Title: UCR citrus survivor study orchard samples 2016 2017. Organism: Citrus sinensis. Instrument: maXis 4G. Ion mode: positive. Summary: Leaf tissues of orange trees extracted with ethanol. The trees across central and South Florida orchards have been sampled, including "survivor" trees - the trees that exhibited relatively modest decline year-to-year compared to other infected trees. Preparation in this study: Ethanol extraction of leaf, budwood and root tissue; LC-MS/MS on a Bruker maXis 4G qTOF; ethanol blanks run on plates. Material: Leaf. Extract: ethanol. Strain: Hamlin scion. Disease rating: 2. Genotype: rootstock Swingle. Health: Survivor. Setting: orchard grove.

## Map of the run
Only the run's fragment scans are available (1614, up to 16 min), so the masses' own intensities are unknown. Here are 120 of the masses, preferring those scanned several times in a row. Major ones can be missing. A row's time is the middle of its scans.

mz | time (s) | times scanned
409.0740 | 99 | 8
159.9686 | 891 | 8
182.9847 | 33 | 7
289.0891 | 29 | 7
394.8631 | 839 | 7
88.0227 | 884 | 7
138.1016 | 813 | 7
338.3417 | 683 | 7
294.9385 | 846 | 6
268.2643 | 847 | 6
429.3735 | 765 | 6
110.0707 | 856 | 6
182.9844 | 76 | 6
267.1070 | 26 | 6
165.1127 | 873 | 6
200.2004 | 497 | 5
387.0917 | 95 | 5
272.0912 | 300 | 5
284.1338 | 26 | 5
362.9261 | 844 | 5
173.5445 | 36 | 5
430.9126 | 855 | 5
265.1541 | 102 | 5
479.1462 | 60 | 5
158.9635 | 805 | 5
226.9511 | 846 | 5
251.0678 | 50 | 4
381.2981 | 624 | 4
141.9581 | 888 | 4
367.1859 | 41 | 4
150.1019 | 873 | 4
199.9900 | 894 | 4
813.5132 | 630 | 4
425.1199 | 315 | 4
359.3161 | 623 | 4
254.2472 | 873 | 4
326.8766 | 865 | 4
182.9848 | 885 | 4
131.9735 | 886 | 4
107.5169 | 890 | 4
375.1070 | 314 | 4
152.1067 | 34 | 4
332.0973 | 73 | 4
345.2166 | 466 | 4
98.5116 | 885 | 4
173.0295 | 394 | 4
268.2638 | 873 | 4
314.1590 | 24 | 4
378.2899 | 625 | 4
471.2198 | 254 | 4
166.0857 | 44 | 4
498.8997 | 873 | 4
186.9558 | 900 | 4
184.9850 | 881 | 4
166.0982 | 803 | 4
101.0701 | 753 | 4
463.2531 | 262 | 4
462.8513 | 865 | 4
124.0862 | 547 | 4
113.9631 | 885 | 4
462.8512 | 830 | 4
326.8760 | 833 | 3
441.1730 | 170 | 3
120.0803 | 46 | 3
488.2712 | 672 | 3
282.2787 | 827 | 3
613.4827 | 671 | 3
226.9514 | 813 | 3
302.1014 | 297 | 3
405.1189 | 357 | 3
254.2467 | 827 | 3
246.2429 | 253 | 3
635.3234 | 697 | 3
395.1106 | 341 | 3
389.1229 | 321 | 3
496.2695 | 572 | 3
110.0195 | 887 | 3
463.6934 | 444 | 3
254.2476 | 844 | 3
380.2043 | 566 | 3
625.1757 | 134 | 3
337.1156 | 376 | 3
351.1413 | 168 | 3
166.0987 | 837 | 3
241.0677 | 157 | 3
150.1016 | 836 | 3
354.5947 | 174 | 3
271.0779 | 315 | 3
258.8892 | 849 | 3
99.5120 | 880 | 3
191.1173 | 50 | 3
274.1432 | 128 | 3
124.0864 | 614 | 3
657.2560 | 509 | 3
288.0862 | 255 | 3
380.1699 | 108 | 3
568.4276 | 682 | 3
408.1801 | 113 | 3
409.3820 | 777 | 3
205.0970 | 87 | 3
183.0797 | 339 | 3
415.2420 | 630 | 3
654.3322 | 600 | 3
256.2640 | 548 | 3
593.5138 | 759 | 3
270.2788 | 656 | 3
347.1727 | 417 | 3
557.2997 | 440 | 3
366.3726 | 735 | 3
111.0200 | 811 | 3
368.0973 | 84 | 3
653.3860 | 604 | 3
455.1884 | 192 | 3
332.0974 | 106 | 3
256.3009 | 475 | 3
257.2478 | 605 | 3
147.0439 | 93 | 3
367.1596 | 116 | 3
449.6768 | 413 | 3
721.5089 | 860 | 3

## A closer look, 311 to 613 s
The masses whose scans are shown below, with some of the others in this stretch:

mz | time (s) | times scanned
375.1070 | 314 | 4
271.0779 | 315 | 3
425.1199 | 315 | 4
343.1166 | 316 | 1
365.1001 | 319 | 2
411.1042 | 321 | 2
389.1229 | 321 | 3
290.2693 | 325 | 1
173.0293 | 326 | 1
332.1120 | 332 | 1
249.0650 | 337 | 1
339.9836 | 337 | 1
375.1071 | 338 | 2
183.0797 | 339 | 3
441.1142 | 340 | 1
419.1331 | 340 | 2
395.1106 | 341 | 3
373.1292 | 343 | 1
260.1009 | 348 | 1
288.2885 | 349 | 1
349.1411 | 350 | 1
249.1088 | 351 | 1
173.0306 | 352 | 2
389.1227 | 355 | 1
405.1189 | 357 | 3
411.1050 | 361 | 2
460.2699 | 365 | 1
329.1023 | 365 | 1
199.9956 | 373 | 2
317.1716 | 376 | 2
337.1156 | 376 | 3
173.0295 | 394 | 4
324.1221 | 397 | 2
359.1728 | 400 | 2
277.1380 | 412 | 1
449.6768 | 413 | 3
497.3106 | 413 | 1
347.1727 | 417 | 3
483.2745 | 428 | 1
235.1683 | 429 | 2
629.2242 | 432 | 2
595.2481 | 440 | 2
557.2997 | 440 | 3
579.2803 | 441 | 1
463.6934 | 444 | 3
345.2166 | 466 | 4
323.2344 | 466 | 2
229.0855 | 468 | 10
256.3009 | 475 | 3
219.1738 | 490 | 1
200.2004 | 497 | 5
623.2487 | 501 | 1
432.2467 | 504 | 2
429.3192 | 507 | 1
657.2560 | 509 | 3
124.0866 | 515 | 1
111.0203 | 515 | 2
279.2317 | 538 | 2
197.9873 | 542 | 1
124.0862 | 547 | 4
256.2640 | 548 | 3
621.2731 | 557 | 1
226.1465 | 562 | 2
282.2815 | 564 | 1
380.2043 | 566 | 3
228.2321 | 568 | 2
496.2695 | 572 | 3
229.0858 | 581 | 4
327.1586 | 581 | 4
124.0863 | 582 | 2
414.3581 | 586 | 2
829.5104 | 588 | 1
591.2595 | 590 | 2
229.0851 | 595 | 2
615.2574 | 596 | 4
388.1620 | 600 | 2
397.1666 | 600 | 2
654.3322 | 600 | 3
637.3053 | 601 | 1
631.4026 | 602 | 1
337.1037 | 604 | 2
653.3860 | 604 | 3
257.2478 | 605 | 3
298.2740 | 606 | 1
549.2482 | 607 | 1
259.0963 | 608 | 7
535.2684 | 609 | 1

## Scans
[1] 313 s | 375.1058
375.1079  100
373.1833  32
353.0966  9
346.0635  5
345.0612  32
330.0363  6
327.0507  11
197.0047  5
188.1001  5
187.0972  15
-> Likely formula C19H18O8 ([M+H]+, ion C19H19O8+).

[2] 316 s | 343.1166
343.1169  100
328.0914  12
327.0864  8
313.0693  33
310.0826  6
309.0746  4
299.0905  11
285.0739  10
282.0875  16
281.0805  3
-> Putatively Scutellarein tetramethyl ether (C19H18O6, [M+H]+): COc1ccc(-c2cc(=O)c3c(OC)c(OC)c(OC)cc3o2)cc1.
Assigned peaks: 281.0805 C17H13O4+ | 285.0739 C16H13O5+ | 299.0905 C17H15O5+ | 309.0746 C18H13O5+ | 313.0693 C17H13O6+ | 327.0864 C18H15O6+ | 343.1169 C19H19O6+ precursor

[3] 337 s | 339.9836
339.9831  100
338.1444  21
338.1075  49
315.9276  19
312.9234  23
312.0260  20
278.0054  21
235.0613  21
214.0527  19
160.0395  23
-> Best ion formula, uncertain: C11H12NNaO4PS2+. Some main peaks are unassigned, so the spectrum may be mixed.

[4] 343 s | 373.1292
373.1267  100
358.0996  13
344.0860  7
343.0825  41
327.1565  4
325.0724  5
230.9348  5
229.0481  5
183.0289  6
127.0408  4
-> Likely formula C20H20O7 ([M+H]+, ion C20H21O7+). (p = 0.91). Likely class: Flavonoids.
Assigned peaks: 183.0289 C8H7O5+ | 229.0481 C13H9O4+ | 325.0724 C18H13O6+ | 343.0825 C18H15O7+ | 373.1267 C20H21O7+ precursor
Ranked candidates for C20H20O7 [M+H]+: Tangeritin, COc1ccc(-c2cc(=O)c3c(OC)c(OC)c(OC)c(OC)c3o2)cc1 (0.24) | 3,4',5,6,7-Pentamethoxyflavone, COc1ccc(-c2oc3cc(OC)c(OC)c(OC)c3c(=O)c2OC)cc1 (0.05) | Auranetin, COc1ccc(-c2oc3c(OC)c(OC)c(OC)cc3c(=O)c2OC)cc1 (0.03) | other (0.68)

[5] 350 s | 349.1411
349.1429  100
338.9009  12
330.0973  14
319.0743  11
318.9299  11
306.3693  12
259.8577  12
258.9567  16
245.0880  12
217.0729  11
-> Best ion formula, uncertain: C20H22NaO4+. Another ion of the same compound would help confirm this. Some main peaks are unassigned, so the spectrum may be mixed.

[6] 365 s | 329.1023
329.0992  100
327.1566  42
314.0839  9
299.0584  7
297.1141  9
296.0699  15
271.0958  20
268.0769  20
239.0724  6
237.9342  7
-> Best ion formula, uncertain: C18H17O6+.

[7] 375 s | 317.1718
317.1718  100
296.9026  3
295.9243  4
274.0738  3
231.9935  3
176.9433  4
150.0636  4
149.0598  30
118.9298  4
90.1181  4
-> Best ion formula, uncertain: C17H26NaO4+. (p = 0.54).
Assigned peaks: 149.0598 C9H9O2+ | 317.1718 C17H26NaO4+ precursor

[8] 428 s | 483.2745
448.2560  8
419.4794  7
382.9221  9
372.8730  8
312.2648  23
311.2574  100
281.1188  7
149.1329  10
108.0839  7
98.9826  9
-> Small ions: 149.1329 C11H17+. Ranked ion formulas (unconfirmed): C29H39O6+ 0.18. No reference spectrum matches.

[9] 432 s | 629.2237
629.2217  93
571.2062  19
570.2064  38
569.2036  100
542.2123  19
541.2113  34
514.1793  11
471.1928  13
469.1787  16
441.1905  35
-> Best ion formula, uncertain: C30H38NaO13+. This scan alone may not settle the call. (p = 0.79).
Assigned peaks: 469.1787 C24H30NaO8+ | 629.2217 C30H38NaO13+ precursor

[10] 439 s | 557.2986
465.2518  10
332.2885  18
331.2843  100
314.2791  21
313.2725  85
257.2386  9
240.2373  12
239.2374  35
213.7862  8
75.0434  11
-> Tentatively the lipid SQMG 16:0 (C25H48O11S, [M+H]+). (p = 0.57).
Assigned peaks: 75.0434 C3H7O2+ | 239.2374 C16H31O+ | 313.2725 C19H37O3+ | 331.2843 C19H39O4+ | 465.2518 C22H41O8S+

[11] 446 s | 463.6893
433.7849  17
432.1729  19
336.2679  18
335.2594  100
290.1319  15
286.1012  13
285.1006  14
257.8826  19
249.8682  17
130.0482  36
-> No formula scored well. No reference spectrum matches.

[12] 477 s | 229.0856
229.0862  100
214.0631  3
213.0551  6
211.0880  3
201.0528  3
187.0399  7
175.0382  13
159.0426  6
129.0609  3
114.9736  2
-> Ion formula C14H13O3+; adduct and structure open. (p = 0.99). Likely class: Coumarins and derivatives.
Assigned peaks: 159.0426 C10H7O2+ | 175.0382 C10H7O3+ | 187.0399 C11H7O3+ | 201.0528 C12H9O3+ | 213.0551 C13H9O3+ | 229.0862 C14H13O3+ precursor
Ranked candidates: Marmesin, CC(C)(O)C1Cc2cc3ccc(=O)oc3cc2O1 as [M+H-H2O]+ (0.09) | 2-prop-1-en-2-yl-2,3-dihydrofuro[2,3-g]chromen-6-one, C=C(C)C1Cc2cc3oc(=O)ccc3cc2O1 as [M+H]+ (0.07) | angenomalin, C=C(C)C1Cc2c(ccc3ccc(=O)oc23)O1 as [M+H]+ (0.04) | other (0.80)

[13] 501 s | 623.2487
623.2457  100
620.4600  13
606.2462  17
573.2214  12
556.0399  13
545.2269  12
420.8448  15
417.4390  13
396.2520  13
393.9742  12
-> Best ion formula, uncertain: C35H35N4O7+. This scan alone may not settle the call.

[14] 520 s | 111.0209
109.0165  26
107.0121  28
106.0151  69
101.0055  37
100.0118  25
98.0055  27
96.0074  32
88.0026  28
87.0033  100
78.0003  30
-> No formula scored well. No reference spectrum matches.

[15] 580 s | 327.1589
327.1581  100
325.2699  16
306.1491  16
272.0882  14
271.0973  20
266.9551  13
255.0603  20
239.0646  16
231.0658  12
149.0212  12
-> Best ion formula, uncertain: C20H23O4+.

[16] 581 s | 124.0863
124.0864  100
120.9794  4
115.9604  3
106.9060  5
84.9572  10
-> Best ion formula, uncertain: C6H10N3+. This scan alone may not settle the call.

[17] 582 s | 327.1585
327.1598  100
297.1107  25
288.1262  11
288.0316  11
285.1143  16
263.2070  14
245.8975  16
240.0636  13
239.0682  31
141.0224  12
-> Best ion formula, uncertain: C20H23O4+.

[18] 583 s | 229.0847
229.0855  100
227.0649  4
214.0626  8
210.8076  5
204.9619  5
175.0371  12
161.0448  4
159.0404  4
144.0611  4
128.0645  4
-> Best ion formula, uncertain: C14H13O3+.

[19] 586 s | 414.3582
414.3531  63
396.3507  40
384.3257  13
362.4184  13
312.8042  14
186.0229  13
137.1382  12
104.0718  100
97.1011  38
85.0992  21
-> Ion formula C24H48NO4+; adduct and structure open. (p = 0.97).
Assigned peaks: 97.1011 C7H13+ | 104.0718 C4H10NO2+ | 414.3531 C24H48NO4+ precursor

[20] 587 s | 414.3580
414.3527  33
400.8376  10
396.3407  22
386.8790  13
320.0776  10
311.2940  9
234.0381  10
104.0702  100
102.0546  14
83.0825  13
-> Ion formula C24H48NO4+; adduct and structure open. (p = 0.93).
Assigned peaks: 102.0546 C4H8NO2+ | 104.0702 C4H10NO2+ | 311.2940 C20H39O2+ | 414.3527 C24H48NO4+ precursor

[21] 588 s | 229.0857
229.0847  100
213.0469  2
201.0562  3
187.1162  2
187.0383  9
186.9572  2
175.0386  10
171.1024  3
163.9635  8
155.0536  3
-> Ion formula C14H13O3+; adduct and structure open.

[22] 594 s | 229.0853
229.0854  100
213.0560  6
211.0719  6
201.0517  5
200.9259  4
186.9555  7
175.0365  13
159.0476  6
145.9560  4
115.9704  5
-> Ion formula C14H13O3+; adduct and structure open. This scan alone may not settle the call.

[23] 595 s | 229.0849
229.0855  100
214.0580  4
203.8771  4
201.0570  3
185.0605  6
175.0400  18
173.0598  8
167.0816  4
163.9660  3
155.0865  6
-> Ion formula C14H13O3+; adduct and structure open. (p = 0.91). Likely class: Coumarins and derivatives.
Assigned peaks: 155.0865 C12H11+ | 173.0598 C11H9O2+ | 175.0400 C10H7O3+ | 185.0605 C12H9O2+ | 229.0855 C14H13O3+ precursor

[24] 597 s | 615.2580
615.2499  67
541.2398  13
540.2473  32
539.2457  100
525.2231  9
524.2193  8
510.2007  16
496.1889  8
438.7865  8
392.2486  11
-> Best ion formula, uncertain: C34H40NaO9+. This scan alone may not settle the call. (p = 0.75).
Assigned peaks: 539.2457 C34H35O6+ | 615.2499 C34H40NaO9+ precursor

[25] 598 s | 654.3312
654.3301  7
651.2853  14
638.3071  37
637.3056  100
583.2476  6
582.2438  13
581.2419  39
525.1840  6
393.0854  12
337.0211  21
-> Best ion formula, uncertain: C33H54NO8P2+. The call may need more than this one scan. (p = 0.59).
Assigned peaks: 393.0854 C15H23O8P2+ | 525.1840 C25H35O8P2+ | 581.2419 C29H43O8P2+ | 637.3056 C33H51O8P2+ | 654.3301 C33H54NO8P2+ precursor
Ranked candidates for C33H50O8P2 [M+NH4]+: CC(C)(C)c1ccc(OP2(=O)OCC3(CO2)COP(=O)(Oc2ccc(C(C)(C)C)cc2C(C)(C)C)OC3)c(C(C)(C)C)c1 (0.30) | other (0.70)

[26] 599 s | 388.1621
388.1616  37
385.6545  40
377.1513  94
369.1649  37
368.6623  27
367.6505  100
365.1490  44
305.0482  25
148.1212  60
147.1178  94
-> Small ions: 147.1178 C11H15+. No formula scored well. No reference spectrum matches.

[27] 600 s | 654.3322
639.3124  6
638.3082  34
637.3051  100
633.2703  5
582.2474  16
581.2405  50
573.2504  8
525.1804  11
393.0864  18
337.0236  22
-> Best ion formula, uncertain: C33H54NO8P2+. The call may need more than this one scan. (p = 0.57).
Assigned peaks: 393.0864 C15H23O8P2+ | 525.1804 C25H35O8P2+ | 573.2504 C31H43O6P2+ | 581.2405 C29H43O8P2+ | 637.3051 C33H51O8P2+
Ranked candidates for C33H50O8P2 [M+NH4]+: CC(C)(C)c1ccc(OP2(=O)OCC3(CO2)COP(=O)(Oc2ccc(C(C)(C)C)cc2C(C)(C)C)OC3)c(C(C)(C)C)c1 (0.30) | other (0.70)

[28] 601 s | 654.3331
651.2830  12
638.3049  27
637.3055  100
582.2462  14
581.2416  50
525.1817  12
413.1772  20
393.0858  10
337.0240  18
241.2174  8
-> Best ion formula, uncertain: C33H54NO8P2+. The call may need more than this one scan. (p = 0.66).
Assigned peaks: 241.2174 C15H29O2+ | 393.0858 C15H23O8P2+ | 525.1817 C25H35O8P2+ | 581.2416 C29H43O8P2+ | 637.3055 C33H51O8P2+ | 638.3049 C32H50NO8P2+

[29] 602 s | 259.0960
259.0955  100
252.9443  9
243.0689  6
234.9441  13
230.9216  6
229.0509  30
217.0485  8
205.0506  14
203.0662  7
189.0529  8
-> Ion formula C15H15O4+; adduct and structure open.

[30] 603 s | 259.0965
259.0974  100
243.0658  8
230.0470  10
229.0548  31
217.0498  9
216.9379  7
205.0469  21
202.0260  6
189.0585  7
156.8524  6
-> Likely formula C15H14O4 ([M+H]+, ion C15H15O4+).

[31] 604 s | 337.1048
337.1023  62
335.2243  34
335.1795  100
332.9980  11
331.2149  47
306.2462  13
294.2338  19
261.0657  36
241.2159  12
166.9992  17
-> Best ion formula, uncertain: C18H18NaO5+. This scan alone may not settle the call. Some main peaks are unassigned, so the spectrum may be mixed.

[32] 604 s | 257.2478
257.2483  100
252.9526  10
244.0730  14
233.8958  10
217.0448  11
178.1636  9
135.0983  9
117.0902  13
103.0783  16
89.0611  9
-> Best ion formula, uncertain: C16H33O2+.

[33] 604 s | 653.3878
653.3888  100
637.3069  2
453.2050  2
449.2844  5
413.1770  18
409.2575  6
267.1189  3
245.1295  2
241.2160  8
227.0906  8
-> Likely formula C33H58O11 ([M+Na]+, ion C33H58NaO11+). (p = 0.86).
Assigned peaks: 241.2160 C15H29O2+ | 449.2844 C24H42NaO6+ | 453.2050 C21H34NaO9+ | 653.3888 C33H58NaO11+ precursor

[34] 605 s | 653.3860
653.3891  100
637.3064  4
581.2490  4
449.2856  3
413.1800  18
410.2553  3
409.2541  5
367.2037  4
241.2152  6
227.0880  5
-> Likely formula C33H58O11 ([M+Na]+, ion C33H58NaO11+). This scan alone may not settle the call. (p = 0.85).
Assigned peaks: 227.0880 C9H16NaO5+ | 241.2152 C15H29O2+ | 409.2541 C21H38NaO6+ | 653.3891 C33H58NaO11+ precursor

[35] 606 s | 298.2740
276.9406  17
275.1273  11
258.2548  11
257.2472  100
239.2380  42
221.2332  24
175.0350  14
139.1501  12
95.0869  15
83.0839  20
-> Ion formula C18H36NO2+; adduct and structure open. (p = 0.95).
Assigned peaks: 239.2380 C16H31O+ | 257.2472 C16H33O2+

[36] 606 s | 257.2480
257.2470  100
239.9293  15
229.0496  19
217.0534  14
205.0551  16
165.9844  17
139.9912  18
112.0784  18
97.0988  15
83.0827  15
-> Best ion formula, uncertain: C16H33O2+. Some main peaks are unassigned, so the spectrum may be mixed.

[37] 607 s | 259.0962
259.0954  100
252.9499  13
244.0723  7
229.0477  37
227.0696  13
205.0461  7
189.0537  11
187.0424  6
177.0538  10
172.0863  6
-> Ion formula C15H15O4+; adduct and structure open.

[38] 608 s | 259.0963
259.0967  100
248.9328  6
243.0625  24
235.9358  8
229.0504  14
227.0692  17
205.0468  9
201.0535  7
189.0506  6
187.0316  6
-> Ion formula C15H15O4+; adduct and structure open.

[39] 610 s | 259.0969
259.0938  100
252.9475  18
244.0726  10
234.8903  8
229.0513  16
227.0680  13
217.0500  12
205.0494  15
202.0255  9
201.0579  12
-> Ion formula C15H15O4+; adduct and structure open.

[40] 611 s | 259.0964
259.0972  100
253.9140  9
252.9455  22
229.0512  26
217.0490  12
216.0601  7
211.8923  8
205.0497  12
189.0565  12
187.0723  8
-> Likely formula C15H14O4 ([M+H]+, ion C15H15O4+).

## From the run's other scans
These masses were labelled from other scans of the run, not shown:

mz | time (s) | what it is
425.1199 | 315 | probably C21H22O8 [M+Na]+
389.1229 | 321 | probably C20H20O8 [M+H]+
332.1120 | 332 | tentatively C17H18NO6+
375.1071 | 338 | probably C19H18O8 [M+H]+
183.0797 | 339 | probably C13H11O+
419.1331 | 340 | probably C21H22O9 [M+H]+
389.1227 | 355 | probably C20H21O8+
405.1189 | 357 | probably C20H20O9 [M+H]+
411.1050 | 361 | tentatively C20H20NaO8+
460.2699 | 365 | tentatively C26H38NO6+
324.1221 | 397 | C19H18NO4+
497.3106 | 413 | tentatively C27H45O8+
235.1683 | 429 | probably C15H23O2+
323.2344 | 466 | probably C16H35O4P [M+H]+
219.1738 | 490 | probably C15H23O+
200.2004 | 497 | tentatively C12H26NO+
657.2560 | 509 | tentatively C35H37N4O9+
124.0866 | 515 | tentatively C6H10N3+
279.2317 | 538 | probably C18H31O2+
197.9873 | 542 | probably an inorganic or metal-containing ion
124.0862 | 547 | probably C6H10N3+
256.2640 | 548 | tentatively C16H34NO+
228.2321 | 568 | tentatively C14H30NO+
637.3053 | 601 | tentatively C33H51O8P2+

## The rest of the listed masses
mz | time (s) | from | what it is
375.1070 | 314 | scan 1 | probably C19H18O8 [M+H]+
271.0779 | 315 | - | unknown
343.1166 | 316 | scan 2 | putatively Scutellarein tetramethyl ether, C19H18O6 [M+H]+
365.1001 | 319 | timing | probably [M+Na]+ of the molecule that gives 343.1166 (putatively Scutellarein tetramethyl ether)
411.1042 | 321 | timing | probably [M+Na]+ of the molecule that gives 389.1229 (C20H20O8)
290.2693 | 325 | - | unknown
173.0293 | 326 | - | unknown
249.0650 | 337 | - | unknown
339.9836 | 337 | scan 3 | tentatively C11H12NNaO4PS2+ (the spectrum may be mixed)
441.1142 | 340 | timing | probably [M+Na]+ of the molecule that gives 419.1331 (C21H22O9)
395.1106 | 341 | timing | probably [M+Na]+ of the molecule that gives 373.1292 (C20H20O7)
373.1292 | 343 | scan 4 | probably C20H20O7 [M+H]+
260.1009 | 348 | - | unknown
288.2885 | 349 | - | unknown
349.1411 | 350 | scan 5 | tentatively C20H22NaO4+ (the spectrum may be mixed)
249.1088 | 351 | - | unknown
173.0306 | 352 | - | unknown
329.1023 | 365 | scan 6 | tentatively C18H17O6+
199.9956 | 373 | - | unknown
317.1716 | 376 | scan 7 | tentatively C17H26NaO4+
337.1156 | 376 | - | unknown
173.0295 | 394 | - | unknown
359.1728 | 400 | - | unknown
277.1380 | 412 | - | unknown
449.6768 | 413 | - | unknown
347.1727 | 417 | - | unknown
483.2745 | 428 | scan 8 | unknown
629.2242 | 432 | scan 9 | tentatively C30H38NaO13+
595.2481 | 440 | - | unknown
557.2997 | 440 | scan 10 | tentatively SQMG 16:0, C25H48O11S [M+H]+
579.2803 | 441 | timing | probably [M+Na]+ of the molecule that gives 557.2997 (tentatively SQMG 16:0)
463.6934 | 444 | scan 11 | unknown
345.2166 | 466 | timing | probably [M+Na]+ of the molecule that gives 323.2344 (C16H35O4P)
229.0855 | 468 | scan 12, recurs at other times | C14H13O3+ (perhaps background, or a peak's tail)
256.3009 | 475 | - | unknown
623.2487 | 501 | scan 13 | tentatively C35H35N4O7+
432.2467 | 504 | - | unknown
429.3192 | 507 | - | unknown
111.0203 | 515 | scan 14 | unknown
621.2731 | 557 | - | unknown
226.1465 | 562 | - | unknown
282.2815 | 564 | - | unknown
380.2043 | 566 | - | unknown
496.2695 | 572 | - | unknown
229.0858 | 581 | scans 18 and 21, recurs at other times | tentatively C14H13O3+ (perhaps background, or a peak's tail)
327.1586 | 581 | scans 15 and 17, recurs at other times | tentatively C20H23O4+ (perhaps background, or a peak's tail)
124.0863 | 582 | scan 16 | tentatively C6H10N3+
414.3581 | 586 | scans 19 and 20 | C24H48NO4+
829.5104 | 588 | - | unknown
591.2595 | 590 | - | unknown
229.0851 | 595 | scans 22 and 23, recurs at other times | probably C14H13O3+ (perhaps background, or a peak's tail)
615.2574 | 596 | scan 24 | tentatively C34H40NaO9+
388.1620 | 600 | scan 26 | unknown
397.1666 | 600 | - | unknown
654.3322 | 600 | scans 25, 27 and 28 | tentatively C33H54NO8P2+
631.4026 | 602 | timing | probably [M+H]+ of the molecule that gives 653.3860 (C33H58O11)
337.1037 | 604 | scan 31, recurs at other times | tentatively C18H18NaO5+ (the spectrum may be mixed) (perhaps background, or a peak's tail)
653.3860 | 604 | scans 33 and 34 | probably C33H58O11 [M+Na]+
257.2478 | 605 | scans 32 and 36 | tentatively C16H33O2+
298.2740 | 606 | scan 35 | C18H36NO2+
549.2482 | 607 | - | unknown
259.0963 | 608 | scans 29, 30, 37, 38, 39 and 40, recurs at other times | probably C15H14O4 [M+H]+ (perhaps background, or a peak's tail)
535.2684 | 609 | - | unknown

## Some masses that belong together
- At 316 s, 2 masses probably come from one molecule, putatively Scutellarein tetramethyl ether (C19H18O6): 343.1166 [M+H]+ and 365.1001 [M+Na]+.
- At 321 s, 2 masses probably come from one molecule, C20H20O8: 389.1229 [M+H]+ and 411.1042 [M+Na]+.
- At 340 s, 2 masses probably come from one molecule, C21H22O9: 419.1331 [M+H]+ and 441.1142 [M+Na]+.
- At 343 s, 2 masses probably come from one molecule, C20H20O7: 373.1292 [M+H]+ and 395.1106 [M+Na]+.
- At 440 s, 2 masses probably come from one molecule, tentatively SQMG 16:0 (C25H48O11S): 557.2997 [M+H]+ and 579.2803 [M+Na]+.
- At 466 s, 2 masses probably come from one molecule, C16H35O4P: 323.2344 [M+H]+ and 345.2166 [M+Na]+.
- At 604 s, 2 masses probably come from one molecule, C33H58O11: 653.3860 [M+Na]+ and 631.4026 [M+H]+.